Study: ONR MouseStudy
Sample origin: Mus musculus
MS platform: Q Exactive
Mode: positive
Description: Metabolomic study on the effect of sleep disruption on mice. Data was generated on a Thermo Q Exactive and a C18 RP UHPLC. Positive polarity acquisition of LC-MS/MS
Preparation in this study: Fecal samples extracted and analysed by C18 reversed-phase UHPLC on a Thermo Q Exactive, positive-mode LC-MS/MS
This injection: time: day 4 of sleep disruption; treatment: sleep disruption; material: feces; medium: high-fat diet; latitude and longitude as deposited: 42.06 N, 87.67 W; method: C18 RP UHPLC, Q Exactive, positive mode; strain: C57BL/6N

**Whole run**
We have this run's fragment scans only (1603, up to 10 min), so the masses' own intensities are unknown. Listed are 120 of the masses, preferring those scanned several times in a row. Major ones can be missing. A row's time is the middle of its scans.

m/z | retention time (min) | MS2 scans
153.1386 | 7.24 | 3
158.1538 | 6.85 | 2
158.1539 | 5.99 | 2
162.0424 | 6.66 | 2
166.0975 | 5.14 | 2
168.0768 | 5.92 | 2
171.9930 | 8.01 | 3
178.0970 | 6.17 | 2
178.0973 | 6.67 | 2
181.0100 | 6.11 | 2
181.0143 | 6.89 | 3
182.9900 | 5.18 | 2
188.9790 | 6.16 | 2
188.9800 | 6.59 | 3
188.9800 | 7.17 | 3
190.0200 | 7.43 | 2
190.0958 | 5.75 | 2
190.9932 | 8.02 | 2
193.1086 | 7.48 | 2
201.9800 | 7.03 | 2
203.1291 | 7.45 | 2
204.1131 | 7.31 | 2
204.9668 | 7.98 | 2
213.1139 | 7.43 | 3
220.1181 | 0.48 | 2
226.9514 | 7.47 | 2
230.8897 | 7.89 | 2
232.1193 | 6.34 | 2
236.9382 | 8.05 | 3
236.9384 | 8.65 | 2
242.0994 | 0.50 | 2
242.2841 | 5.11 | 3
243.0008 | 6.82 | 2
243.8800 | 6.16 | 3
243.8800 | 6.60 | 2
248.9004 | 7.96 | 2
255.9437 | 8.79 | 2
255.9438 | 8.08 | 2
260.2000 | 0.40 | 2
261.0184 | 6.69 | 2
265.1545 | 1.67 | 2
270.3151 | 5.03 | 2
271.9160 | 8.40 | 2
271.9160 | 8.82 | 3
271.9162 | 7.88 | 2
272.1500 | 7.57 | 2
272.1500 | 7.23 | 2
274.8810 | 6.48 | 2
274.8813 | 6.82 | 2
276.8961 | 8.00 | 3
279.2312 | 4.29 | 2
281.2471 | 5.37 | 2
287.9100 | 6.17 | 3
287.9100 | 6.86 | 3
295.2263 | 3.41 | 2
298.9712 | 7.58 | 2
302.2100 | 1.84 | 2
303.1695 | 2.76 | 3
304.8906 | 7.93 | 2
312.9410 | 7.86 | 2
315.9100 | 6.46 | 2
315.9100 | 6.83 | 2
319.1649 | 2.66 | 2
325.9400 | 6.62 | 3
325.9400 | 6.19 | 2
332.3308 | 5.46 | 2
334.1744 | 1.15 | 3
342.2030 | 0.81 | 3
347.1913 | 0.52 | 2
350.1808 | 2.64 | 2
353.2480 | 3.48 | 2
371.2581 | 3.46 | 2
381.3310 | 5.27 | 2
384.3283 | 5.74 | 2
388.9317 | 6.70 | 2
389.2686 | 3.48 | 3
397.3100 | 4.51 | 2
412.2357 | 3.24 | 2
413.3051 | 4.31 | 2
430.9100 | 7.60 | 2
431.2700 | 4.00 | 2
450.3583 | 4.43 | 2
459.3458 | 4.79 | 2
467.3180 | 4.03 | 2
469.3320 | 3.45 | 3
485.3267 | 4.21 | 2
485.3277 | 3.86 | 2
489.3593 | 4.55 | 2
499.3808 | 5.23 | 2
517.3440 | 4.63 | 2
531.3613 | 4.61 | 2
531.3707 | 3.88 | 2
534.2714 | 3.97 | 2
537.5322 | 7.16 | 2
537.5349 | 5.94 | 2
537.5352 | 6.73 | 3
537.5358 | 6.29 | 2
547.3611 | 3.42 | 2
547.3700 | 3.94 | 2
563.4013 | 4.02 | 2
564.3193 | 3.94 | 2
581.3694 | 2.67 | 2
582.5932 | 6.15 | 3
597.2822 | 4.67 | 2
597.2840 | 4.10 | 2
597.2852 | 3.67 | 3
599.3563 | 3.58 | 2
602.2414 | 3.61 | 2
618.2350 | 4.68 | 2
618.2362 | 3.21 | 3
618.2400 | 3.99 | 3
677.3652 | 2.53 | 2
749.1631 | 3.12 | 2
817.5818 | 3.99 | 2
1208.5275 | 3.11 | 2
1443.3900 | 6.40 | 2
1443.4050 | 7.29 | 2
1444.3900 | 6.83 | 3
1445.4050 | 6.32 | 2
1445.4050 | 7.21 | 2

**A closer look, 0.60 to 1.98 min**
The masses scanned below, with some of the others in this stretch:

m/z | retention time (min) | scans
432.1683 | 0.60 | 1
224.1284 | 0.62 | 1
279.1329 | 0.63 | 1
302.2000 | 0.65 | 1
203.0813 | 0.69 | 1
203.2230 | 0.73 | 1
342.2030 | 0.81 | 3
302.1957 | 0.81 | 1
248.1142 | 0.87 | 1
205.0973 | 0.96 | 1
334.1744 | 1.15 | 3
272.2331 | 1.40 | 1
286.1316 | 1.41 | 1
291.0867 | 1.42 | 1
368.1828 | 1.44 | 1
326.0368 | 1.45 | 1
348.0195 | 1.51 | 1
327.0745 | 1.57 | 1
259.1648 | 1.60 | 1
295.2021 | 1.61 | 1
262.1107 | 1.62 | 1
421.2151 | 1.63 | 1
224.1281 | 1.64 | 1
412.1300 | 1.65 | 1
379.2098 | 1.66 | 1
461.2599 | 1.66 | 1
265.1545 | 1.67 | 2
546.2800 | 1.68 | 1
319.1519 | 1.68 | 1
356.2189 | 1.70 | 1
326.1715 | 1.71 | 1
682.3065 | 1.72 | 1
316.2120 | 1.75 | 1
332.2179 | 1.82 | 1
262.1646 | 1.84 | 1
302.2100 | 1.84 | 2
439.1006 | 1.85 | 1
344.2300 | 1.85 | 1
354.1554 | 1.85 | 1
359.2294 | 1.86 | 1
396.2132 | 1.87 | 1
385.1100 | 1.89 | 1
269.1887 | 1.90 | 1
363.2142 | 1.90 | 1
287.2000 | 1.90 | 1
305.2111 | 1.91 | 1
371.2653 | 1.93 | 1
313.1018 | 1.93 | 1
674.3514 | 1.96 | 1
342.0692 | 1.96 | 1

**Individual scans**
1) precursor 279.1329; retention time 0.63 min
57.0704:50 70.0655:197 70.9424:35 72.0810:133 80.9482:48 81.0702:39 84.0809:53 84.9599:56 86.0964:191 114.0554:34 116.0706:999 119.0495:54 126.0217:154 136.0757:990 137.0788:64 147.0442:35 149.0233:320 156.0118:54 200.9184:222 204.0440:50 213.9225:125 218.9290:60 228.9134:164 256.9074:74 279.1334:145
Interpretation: Ion C14H19N2O4+, likely [M+H]+ of C14H18N2O4; structure open. Likely class: Carboxylic acids and derivatives.
Peak formulas, by exact mass:
  279.1334: C14H19N2O4+ (precursor)
  149.0233: C8H5O3+
  136.0757: C8H10NO+
  119.0495: C8H7O+
  116.0706: C5H10NO2+
  86.0964: C5H12N+
  84.0809: C5H10N+
  72.0810: C4H10N+
  70.0655: C4H8N+
  57.0704: C4H9+

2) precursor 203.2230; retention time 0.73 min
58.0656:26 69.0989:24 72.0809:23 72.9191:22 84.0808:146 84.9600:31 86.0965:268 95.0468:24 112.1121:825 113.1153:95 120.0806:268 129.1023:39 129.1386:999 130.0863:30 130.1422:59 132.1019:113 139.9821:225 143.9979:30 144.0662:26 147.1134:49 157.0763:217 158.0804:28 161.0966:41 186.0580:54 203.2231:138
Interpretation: Composition C10H27N4+; not identified further. A better scan would help confirm this.

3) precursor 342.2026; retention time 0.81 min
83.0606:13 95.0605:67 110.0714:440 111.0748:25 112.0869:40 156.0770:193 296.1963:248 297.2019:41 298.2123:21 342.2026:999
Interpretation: Ion C16H28N3O5+, likely [M+H]+ of C16H27N3O5; structure open. Likely class: Carboxylic acids and derivatives.
Chance of each structure for C16H27N3O5 [M+H]+:
  O=C(CC(O)CCCCCCCO)NC(Cc1cnc[nH]1)C(=O)O (in silico) (16%)
  something else (84%)
Peak formulas, by exact mass:
  342.2026: C16H28N3O5+ (precursor)
  298.2123: C15H28N3O3+ (CO2 lost)
  296.1963: C15H26N3O3+ (CH2O2 lost)
  156.0770: C6H10N3O2+
  112.0869: C5H10N3+
  110.0714: C5H8N3+
  95.0605: C5H7N2+

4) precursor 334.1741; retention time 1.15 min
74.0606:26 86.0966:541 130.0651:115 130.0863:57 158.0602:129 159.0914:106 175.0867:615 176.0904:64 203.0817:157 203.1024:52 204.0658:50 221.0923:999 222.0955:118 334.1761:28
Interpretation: Ion C17H24N3O4+, likely [M+H]+ of C17H23N3O4; structure open. Likely class: Carboxylic acids and derivatives.
Chance of each structure for C17H23N3O4 [M+H]+:
  CC(C)CC(N)C(=O)NC(CC1C(=O)Nc2ccccc21)C(=O)O (in silico) (11%)
  something else (89%)
Peak formulas, by exact mass:
  334.1761: C17H24N3O4+ (precursor)
  221.0923: C11H13N2O3+
  204.0658: C11H10NO3+
  203.1024: C8H15N2O4+
  203.0817: C11H11N2O2+
  175.0867: C10H11N2O+
  159.0914: C10H11N2+
  158.0602: C10H8NO+
  130.0863: C6H12NO2+
  130.0651: C9H8N+
  86.0966: C5H12N+

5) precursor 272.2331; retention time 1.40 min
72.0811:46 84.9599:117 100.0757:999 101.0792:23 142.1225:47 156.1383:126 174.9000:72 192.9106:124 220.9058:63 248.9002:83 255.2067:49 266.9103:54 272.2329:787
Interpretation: Composition C14H30N3O2+; not identified further.
Peak formulas, by exact mass:
  272.2329: C14H30N3O2+ (precursor)
  255.2067: C14H27N2O2+ (NH3 lost)
  156.1383: C9H18NO+
  142.1225: C8H16NO+
  100.0757: C5H10NO+
  72.0811: C4H10N+

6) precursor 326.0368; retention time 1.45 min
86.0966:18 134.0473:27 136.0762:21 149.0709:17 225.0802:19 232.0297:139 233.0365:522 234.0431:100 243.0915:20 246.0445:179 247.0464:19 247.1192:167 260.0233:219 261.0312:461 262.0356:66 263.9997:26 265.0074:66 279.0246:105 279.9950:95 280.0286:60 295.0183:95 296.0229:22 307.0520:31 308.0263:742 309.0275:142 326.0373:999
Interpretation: Likely Urothion, CSc1c(C(O)CO)sc2nc3nc(N)[nH]c(=O)c3nc12 (C11H11N5O3S2, [M+H]+). Likely class: Pteridines and derivatives.
Chance of each structure for C11H11N5O3S2 [M+H]+:
  Urothion, CSc1c(C(O)CO)sc2nc3nc(N)[nH]c(=O)c3nc12 (76%)
  something else (24%)
Peak formulas, by exact mass:
  326.0373: C11H12N5O3S2+ (precursor)
  308.0263: C11H10N5O2S2+ (H2O lost)
  295.0183: C10H9N5O2S2+•
  279.9950: C9H6N5O2S2+ (C2H6O lost)
  279.0246: C10H9N5OS2+•
  261.0312: C10H7N5O2S+•
  260.0233: C10H6N5O2S+
  246.0445: C10H8N5OS+ (CH4O2S lost)
  234.0431: C9H8N5OS+ (C2H4O2S lost)
  232.0297: C9H6N5OS+ (C2H6O2S lost)

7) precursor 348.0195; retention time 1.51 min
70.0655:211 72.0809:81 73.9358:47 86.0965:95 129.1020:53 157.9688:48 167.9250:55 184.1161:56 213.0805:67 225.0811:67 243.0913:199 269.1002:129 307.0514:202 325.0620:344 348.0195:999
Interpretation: Comes out with scan 6, and the two masses fit one molecule, C11H11N5O3S2, as [M+H]+ there and [M+Na]+ here. That would make the ion C11H11N5NaO3S2+.

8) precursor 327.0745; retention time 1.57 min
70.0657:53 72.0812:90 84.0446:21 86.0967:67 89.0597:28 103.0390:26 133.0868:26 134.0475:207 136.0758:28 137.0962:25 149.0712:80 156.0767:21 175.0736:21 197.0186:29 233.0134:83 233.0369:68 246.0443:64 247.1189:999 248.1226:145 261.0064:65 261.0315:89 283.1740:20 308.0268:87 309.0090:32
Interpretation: Mass differences fit SO3 to 247.1189. Small ions: 86.0967 C5H12N+, 72.0812 C4H10N+, 70.0657 C4H8N+.

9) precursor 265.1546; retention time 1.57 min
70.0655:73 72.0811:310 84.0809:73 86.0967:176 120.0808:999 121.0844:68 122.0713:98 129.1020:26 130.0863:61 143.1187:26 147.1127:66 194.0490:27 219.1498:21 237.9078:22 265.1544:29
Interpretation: C14H20N2O3, [M+H]+: Phenylalanylvaline or an isomer (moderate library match). CC(C)C(NC(=O)C(N)Cc1ccccc1)C(=O)O. (Carboxylic acids and derivatives).
Peak formulas, by exact mass:
  265.1544: C14H21N2O3+ (precursor)
  219.1498: C13H19N2O+ (CH2O2 lost)
  129.1020: C6H13N2O+
  120.0808: C8H10N+
  86.0967: C5H12N+
  84.0809: C5H10N+
  72.0811: C4H10N+
  70.0655: C4H8N+

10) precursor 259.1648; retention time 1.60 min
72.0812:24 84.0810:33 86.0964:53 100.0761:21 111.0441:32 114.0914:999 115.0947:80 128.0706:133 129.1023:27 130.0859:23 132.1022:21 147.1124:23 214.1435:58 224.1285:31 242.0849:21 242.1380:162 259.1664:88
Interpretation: Ion C12H23N2O4+, likely [M+H]+ of C12H22N2O4; structure open. Likely class: Fatty Acyls.
Chance of each structure for C12H22N2O4 [M+H]+:
  NC(=O)CCCCC(=O)NCCCCCC(=O)O (in silico) (11%)
  something else (89%)
Peak formulas, by exact mass:
  259.1664: C12H23N2O4+ (precursor)
  242.1380: C12H20NO4+ (NH3 lost)
  214.1435: C11H20NO3+ (CH3NO lost)
  128.0706: C6H10NO2+
  114.0914: C6H12NO+
  86.0964: C5H12N+

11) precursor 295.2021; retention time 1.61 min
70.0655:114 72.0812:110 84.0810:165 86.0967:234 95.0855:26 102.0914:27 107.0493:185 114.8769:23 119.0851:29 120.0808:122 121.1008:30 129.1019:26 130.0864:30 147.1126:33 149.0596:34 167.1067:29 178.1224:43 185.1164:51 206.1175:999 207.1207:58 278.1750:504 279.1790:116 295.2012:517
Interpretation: Composition C16H27N2O3+; not identified further.
Peak formulas, by exact mass:
  295.2012: C16H27N2O3+ (precursor)
  278.1750: C16H24NO3+ (NH3 lost)
  206.1175: C12H16NO2+ (C4H11NO lost)
  185.1164: C10H17O3+
  178.1224: C11H16NO+
  120.0808: C8H10N+
  107.0493: C7H7O+
  86.0967: C5H12N+
  84.0810: C5H10N+
  72.0812: C4H10N+
  70.0655: C4H8N+

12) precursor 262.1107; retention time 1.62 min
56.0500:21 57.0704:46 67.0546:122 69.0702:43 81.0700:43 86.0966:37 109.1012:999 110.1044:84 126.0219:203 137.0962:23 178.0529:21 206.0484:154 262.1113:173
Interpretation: Composition C11H20NO4S+; not identified further.
Peak formulas, by exact mass:
  262.1113: C11H20NO4S+ (precursor)
  206.0484: C7H12NO4S+ (C4H8 lost)
  126.0219: C2H8NO3S+
  109.1012: C8H13+
  81.0700: C6H9+
  69.0702: C5H9+
  67.0546: C5H7+
  57.0704: C4H9+

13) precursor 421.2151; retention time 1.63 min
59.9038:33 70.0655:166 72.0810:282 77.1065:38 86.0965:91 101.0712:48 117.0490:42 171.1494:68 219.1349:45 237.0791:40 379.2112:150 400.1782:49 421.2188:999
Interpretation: Small ions: 101.0712 C4H9N2O+, 86.0965 C5H12N+, 72.0810 C4H10N+, 70.0655 C4H8N+.

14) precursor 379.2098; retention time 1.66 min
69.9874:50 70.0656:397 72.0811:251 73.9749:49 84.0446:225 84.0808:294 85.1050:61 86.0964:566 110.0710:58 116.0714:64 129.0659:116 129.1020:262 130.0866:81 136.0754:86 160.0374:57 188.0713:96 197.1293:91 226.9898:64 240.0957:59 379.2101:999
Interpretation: Small ions: 129.0659 C5H9N2O2+, 116.0714 C5H10NO2+, 110.0710 C5H8N3+, 86.0964 C5H12N+, 84.0808 C5H10N+, 84.0446 C4H6NO+, 72.0811 C4H10N+, 70.0656 C4H8N+.

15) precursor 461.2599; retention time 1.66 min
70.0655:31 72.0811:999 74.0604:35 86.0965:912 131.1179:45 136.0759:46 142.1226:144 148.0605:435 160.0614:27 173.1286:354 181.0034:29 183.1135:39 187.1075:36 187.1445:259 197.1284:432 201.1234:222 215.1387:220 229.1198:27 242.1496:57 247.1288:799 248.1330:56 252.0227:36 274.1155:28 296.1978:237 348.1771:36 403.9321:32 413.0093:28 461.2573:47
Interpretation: Ion C20H37N4O8+, likely [M+H]+ of C20H36N4O8; structure open. Likely class: Polypeptides.
Chance of each structure for C20H36N4O8 [M+H]+:
  CC(C)CC(N)C(=O)NC(C(=O)NC(C(=O)NC(CCC(=O)O)C(=O)O)C(C)C)C(C)O (in silico) (7%)
  CCC(C)C(N)C(=O)NC(C(=O)NC(C(=O)NC(CCC(=O)O)C(=O)O)C(C)C)C(C)O (in silico) (4%)
  something else (89%)
Peak formulas, by exact mass:
  461.2573: C20H37N4O8+ (precursor)
  296.1978: C15H26N3O3+
  247.1288: C10H19N2O5+
  242.1496: C11H20N3O3+
  215.1387: C10H19N2O3+
  201.1234: C9H17N2O3+
  197.1284: C10H17N2O2+
  187.1445: C9H19N2O2+
  173.1286: C8H17N2O2+
  148.0605: C5H10NO4+
  142.1226: C8H16NO+
  136.0759: C8H10NO+
  131.1179: C6H15N2O+
  86.0965: C5H12N+
  72.0811: C4H10N+

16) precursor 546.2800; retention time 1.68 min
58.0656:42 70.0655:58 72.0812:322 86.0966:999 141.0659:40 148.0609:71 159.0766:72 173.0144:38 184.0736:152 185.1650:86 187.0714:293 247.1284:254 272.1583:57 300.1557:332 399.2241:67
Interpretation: Ion C23H40N5O10+, likely [M+H]+ of C23H39N5O10; structure open. Likely class: Carboxylic acids and derivatives.
Chance of each structure for C23H39N5O10 [M+H]+:
  CCC(C)C(NC(=O)C(CCC(=O)O)NC(=O)CN)C(=O)NC(C(=O)NC(CCC(=O)O)C(=O)O)C(C)C (in silico) (13%)
  something else (87%)
Peak formulas, by exact mass:
  300.1557: C13H22N3O5+
  272.1583: C7H22N5O6+
  247.1284: C10H19N2O5+
  187.0714: C7H11N2O4+
  185.1650: C10H21N2O+
  159.0766: C6H11N2O3+
  141.0659: C6H9N2O2+
  86.0966: C5H12N+
  72.0812: C4H10N+
  70.0655: C4H8N+
  58.0656: C3H8N+

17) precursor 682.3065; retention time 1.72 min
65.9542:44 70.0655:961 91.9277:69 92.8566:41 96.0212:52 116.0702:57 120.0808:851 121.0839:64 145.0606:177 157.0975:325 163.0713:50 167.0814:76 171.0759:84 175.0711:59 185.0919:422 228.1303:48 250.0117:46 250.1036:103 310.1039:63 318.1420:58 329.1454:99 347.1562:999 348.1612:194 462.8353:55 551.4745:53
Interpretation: Ion C29H44N7O12+, likely [M+H]+ of C29H43N7O12; structure open.
Chance of each structure for C29H43N7O12 [M+H]+:
  CC(O)C(NC(=O)C(N)CO)C(=O)NC(Cc1ccccc1)C(=O)N1CCCC1C(=O)NC(CO)C(=O)NC(CO)C(=O)NCC(=O)O (in silico) (14%)
  CC(O)C(N)C(=O)NC(CO)C(=O)NC(Cc1ccccc1)C(=O)N1CCCC1C(=O)NC(CO)C(=O)NC(CO)C(=O)NCC(=O)O (in silico) (3%)
  something else (83%)
Peak formulas, by exact mass:
  318.1420: C11H20N5O6+
  228.1303: C5H18N5O5+
  185.0919: C8H13N2O3+
  175.0711: C6H11N2O4+
  171.0759: C7H11N2O3+
  167.0814: C8H11N2O2+
  163.0713: C5H11N2O4+
  157.0975: C7H13N2O2+
  145.0606: C5H9N2O3+
  120.0808: C8H10N+
  116.0702: C5H10NO2+
  70.0655: C4H8N+

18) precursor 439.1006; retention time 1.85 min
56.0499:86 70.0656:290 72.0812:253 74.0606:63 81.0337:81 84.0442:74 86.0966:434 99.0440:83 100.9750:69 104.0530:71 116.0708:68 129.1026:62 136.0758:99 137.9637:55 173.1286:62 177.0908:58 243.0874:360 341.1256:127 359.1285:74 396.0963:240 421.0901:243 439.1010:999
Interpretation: Ion C17H20N4O8P+, likely [M+H]+ of C17H19N4O8P; structure open.
Chance of each structure for C17H19N4O8P [M+H]+:
  Cc1cc2nc3c(O)nc(=O)nc-3n(CC(O)C(O)C3COP(=O)(O)O3)c2cc1C (14%)
  Cc1cc2nc3c(=O)[nH]c(=O)nc-3n(CC(O)C3OP(=O)(O)OCC3O)c2cc1C (in silico) (3%)
  something else (83%)
Peak formulas, by exact mass:
  439.1010: C17H20N4O8P+ (precursor)
  421.0901: C17H18N4O7P+ (H2O lost)
  396.0963: C16H19N3O7P+ (HNCO lost)
  341.1256: C17H17N4O4+ (H3PO4 lost)
  136.0758: C8H10NO+
  129.1026: C6H13N2O+
  116.0708: C5H10NO2+
  99.0440: C5H7O2+
  86.0966: C5H12N+
  84.0442: C4H6NO+
  81.0337: C5H5O+
  74.0606: C3H8NO+
  72.0812: C4H10N+
  70.0656: C4H8N+
  56.0499: C3H6N+

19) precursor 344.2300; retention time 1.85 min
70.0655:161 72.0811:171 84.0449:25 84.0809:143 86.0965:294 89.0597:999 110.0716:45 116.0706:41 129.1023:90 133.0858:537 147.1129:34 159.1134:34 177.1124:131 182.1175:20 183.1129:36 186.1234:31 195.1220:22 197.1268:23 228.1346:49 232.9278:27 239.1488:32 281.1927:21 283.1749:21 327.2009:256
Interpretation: Composition C14H34NO8+; not identified further. Likely class: Organooxygen compounds.
Peak formulas, by exact mass:
  327.2009: C14H31O8+ (NH3 lost)
  177.1124: C8H17O4+
  133.0858: C6H13O3+
  89.0597: C4H9O2+

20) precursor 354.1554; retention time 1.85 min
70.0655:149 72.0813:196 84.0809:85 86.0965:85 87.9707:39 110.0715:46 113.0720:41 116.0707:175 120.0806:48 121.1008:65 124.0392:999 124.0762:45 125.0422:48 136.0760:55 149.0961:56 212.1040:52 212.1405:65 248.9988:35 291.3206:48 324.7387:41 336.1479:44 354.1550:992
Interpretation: Small ions: 121.1008 C9H13+, 116.0707 C5H10NO2+, 86.0965 C5H12N+, 84.0809 C5H10N+, 72.0813 C4H10N+, 70.0655 C4H8N+.

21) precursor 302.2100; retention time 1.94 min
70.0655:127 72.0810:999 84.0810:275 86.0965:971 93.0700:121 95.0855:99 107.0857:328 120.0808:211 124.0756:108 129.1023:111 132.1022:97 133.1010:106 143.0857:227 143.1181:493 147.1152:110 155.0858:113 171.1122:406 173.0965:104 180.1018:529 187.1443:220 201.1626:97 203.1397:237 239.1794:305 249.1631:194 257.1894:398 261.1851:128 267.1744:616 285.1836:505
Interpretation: Mass differences fit NH3 to 285.1836, H2O + NH3 to 267.1744, CH3NO to 257.1894. Ranked ion formulas (unconfirmed): C19H28NO2+, score 0.63. If C19H28NO2+: fragments: 285.1836 C19H25O2+, 267.1744 C19H23O+, 261.1851 C17H25O2+, 257.1894 C18H25O+, 249.1631 C19H21+, 239.1794 C18H23+, 201.1626 C15H21+, 180.1018 C10H14NO2+, 173.0965 C12H13O+, 155.0858 C12H11+, 143.0857 C11H11+, 133.1010 C10H13+, 107.0857 C8H11+, 95.0855 C7H11+, 93.0700 C7H9+.

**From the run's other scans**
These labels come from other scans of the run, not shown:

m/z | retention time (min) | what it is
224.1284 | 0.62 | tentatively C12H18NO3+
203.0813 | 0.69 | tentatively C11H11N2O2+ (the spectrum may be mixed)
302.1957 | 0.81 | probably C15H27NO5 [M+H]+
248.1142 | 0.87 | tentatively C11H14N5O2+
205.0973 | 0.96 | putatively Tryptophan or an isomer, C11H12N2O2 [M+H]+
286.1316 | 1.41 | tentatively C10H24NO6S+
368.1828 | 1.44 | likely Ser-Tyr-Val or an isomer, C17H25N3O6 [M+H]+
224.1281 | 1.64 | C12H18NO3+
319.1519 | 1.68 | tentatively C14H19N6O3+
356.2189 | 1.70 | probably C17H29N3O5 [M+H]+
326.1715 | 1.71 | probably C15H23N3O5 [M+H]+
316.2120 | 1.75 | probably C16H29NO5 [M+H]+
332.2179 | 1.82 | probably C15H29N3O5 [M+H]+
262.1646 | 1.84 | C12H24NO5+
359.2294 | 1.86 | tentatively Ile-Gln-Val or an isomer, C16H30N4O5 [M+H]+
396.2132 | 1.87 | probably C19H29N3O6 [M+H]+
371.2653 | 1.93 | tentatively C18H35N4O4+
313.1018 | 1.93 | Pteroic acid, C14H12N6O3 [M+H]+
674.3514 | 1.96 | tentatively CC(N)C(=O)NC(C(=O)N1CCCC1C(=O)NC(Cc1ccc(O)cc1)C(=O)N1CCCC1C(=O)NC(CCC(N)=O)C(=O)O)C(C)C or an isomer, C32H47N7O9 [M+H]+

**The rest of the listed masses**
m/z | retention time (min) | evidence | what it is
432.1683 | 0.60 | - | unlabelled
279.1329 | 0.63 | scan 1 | probably C14H18N2O4 [M+H]+
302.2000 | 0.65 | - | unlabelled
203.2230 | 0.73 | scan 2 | probably C10H27N4+
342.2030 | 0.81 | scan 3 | probably C16H27N3O5 [M+H]+
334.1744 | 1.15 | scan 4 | probably C17H23N3O4 [M+H]+
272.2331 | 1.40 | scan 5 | C14H30N3O2+
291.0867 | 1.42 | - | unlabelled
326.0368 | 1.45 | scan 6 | likely Urothion, C11H11N5O3S2 [M+H]+
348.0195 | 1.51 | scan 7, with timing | probably [M+Na]+ of the molecule that gives 326.0368 (likely Urothion)
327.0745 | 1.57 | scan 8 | unlabelled
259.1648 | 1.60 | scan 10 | probably C12H22N2O4 [M+H]+
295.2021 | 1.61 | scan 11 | C16H27N2O3+
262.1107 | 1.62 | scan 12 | C11H20NO4S+
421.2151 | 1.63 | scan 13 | unlabelled
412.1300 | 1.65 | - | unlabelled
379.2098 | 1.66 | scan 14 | unlabelled
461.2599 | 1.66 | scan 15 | probably C20H36N4O8 [M+H]+
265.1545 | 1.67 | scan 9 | tentatively Phenylalanylvaline or an isomer, C14H20N2O3 [M+H]+
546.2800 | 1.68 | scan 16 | probably C23H39N5O10 [M+H]+
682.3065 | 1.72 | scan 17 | probably C29H43N7O12 [M+H]+
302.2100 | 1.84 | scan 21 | unlabelled
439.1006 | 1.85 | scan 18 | probably C17H19N4O8P [M+H]+
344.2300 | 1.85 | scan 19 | C14H34NO8+
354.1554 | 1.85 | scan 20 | unlabelled
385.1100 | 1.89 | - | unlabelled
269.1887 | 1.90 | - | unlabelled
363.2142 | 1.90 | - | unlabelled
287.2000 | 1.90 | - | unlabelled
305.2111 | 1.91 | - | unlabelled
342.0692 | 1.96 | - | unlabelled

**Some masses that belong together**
- At 1.45 min, 2 masses probably come from one molecule, likely Urothion (C11H11N5O3S2): 326.0368 [M+H]+ and 348.0195 [M+Na]+.